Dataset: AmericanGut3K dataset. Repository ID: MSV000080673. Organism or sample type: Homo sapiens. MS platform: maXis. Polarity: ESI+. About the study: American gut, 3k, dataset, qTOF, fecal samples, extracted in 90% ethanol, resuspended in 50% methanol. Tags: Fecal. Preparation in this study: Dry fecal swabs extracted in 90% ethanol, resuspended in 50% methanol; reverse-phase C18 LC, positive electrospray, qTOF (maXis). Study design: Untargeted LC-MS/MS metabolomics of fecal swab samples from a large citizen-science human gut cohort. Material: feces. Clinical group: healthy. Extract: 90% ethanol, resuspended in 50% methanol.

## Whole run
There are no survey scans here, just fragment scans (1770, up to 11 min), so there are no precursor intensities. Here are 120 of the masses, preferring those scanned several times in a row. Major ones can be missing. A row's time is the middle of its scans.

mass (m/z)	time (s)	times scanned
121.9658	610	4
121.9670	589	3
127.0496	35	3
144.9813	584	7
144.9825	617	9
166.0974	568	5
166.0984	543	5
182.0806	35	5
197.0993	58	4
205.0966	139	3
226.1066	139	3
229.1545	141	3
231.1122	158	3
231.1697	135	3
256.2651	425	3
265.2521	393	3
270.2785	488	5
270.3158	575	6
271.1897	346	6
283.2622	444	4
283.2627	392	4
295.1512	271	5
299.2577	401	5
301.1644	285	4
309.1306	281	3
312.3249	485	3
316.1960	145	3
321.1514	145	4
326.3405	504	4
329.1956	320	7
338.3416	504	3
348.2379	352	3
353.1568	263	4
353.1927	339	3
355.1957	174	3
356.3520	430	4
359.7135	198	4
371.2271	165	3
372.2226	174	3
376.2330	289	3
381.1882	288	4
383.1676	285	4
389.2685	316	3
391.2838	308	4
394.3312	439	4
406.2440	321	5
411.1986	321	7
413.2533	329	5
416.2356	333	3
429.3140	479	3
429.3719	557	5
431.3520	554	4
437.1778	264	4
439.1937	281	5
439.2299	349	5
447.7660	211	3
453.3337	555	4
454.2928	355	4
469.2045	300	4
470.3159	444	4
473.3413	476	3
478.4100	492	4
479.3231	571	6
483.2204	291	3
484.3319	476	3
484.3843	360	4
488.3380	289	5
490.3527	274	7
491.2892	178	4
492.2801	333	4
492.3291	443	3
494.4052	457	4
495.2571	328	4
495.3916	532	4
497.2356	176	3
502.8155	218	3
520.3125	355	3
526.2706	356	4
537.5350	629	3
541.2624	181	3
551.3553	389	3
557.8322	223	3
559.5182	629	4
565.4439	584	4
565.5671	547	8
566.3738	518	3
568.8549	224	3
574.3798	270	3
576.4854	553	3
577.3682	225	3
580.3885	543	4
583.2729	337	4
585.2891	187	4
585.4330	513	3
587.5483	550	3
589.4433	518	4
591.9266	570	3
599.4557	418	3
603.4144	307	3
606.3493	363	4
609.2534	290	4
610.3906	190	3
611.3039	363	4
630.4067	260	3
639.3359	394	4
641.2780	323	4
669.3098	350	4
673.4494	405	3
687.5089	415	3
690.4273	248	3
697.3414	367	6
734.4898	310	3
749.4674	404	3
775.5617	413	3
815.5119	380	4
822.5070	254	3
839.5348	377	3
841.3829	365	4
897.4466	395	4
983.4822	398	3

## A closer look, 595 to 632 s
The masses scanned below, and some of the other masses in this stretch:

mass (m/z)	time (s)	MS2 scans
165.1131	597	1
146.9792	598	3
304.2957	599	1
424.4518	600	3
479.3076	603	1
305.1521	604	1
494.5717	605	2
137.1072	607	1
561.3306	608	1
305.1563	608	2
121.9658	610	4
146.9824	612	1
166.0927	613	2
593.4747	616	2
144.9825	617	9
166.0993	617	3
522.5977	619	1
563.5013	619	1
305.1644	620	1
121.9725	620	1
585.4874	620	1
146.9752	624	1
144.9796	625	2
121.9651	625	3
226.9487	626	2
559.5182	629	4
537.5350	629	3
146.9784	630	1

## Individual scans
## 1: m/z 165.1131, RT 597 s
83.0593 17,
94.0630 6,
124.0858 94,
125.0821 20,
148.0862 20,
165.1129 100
The ion is C8H13N4+.
Annotated peaks: 83.0593 C4H7N2+ | 124.0858 C6H10N3+ | 125.0821 C5H9N4+ | 148.0862 C8H10N3+ | 165.1129 precursor

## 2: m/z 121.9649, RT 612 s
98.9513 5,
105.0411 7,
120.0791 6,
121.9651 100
Likely inorganic or metal-containing ion. A better scan would help confirm this.

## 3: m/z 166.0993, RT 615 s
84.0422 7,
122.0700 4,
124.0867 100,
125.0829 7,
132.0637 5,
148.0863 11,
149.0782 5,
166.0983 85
Ion C8H12N3O+, likely [M+H]+ of C8H11N3O; structure open.
Possible structures for C8H11N3O [M+H]+ (probability): N-(2,4-diaminophenyl)acetamide, CC(=O)Nc1ccc(N)cc1N, p=6% | CC(=O)Nc1ccc(C)c(N)n1 (in silico), p=5% | CC(=O)Nc1nc(N)ccc1C (in silico), p=4% | CC(=O)Nc1cc(C)cc(N)n1 (in silico), p=4% | none of these, p=81%
Annotated peaks: 122.0700 C6H8N3+ | 124.0867 C6H10N3+ | 148.0863 C8H10N3+ | 166.0983 precursor

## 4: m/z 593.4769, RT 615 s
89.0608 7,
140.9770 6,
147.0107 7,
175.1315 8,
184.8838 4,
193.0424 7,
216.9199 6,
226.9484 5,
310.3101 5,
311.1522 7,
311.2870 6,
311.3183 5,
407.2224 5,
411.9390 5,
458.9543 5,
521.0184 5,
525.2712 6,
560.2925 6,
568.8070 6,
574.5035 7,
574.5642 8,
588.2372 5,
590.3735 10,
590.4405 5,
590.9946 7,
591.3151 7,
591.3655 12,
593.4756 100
Ion formula probably C36H65O6+. A better scan would help confirm this.

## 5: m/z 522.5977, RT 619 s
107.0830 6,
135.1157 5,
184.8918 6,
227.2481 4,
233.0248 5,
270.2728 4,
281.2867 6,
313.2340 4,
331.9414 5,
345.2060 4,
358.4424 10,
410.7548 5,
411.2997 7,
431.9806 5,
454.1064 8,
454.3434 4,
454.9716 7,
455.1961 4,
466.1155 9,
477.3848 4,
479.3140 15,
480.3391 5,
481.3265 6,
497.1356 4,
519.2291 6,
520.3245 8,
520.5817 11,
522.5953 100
Ion formula probably C36H76N+.

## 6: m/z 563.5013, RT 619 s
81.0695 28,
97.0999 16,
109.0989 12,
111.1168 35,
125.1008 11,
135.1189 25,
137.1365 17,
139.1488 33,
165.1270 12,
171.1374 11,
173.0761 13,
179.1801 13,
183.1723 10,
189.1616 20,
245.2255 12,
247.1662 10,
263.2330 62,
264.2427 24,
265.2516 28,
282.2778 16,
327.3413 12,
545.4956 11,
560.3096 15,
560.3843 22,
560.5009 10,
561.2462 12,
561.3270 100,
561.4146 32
The ion is C36H67O4+. A better scan would help confirm this. Some main peaks are unassigned, so the spectrum may be mixed.

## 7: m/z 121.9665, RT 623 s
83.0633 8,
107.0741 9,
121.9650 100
Likely inorganic or metal-containing ion. A better scan would help confirm this.

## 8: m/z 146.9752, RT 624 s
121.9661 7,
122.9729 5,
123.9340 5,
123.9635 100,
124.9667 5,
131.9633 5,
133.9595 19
Likely inorganic or metal-containing ion.

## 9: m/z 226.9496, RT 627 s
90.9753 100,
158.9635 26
Likely salt cluster ion. A better scan would help confirm this.

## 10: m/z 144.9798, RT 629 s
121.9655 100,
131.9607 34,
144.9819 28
Likely inorganic or metal-containing ion.

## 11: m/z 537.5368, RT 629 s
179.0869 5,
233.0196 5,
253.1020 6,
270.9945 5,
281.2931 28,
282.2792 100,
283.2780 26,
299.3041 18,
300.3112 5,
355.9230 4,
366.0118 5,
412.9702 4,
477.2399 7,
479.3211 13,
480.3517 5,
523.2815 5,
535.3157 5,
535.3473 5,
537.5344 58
Ion C34H69N2O2+, likely [M+H]+ of C34H68N2O2; structure open. A better scan would help confirm this.
Possible structures for C34H68N2O2 [M+H]+ (probability): N-[2-(hexadecanoylamino)ethyl]hexadecanamide, CCCCCCCCCCCCCCCC(=O)NCCNC(=O)CCCCCCCCCCCCCCC, p=45% | none of these, p=55%
Annotated peaks: 281.2931 C18H37N2+ | 282.2792 C18H36NO+ | 299.3041 C18H39N2O+ | 537.5344 precursor

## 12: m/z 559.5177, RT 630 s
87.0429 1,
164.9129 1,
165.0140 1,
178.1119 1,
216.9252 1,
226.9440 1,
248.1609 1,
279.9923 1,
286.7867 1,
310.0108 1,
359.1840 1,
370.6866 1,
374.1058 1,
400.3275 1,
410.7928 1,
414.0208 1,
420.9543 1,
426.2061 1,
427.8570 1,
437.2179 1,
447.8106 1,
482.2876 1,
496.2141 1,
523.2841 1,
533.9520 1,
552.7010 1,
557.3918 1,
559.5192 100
Elutes with scan 11, and together they fit one molecule, C34H68N2O2, as [M+H]+ there and [M+Na]+ here. The ion is then C34H68N2NaO2+.

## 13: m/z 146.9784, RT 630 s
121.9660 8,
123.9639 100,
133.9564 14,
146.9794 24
Likely inorganic or metal-containing ion.

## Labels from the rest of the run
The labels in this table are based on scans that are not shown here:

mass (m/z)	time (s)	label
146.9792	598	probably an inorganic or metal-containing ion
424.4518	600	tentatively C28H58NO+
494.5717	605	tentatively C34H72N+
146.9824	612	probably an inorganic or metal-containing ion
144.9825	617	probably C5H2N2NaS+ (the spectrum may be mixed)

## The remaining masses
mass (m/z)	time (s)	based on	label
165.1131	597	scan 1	C8H13N4+
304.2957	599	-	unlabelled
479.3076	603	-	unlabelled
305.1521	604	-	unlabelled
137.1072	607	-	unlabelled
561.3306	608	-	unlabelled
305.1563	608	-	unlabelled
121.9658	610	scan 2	probably an inorganic or metal-containing ion
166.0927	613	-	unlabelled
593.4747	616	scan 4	tentatively C36H65O6+
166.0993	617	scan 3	probably C8H11N3O [M+H]+
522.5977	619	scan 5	tentatively C36H76N+
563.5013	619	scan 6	probably C36H67O4+ (the spectrum may be mixed)
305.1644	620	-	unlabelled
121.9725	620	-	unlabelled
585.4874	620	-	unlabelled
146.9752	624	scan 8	probably an inorganic or metal-containing ion
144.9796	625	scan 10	probably an inorganic or metal-containing ion
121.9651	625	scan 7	probably an inorganic or metal-containing ion
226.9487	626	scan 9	probably a salt cluster ion
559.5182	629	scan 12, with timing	probably [M+Na]+ of the molecule that gives 537.5350 (C34H68N2O2)
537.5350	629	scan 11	probably C34H68N2O2 [M+H]+
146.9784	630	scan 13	probably an inorganic or metal-containing ion

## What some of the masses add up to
- At 629 s, 2 masses probably come from one molecule, C34H68N2O2: 537.5350 [M+H]+ and 559.5182 [M+Na]+.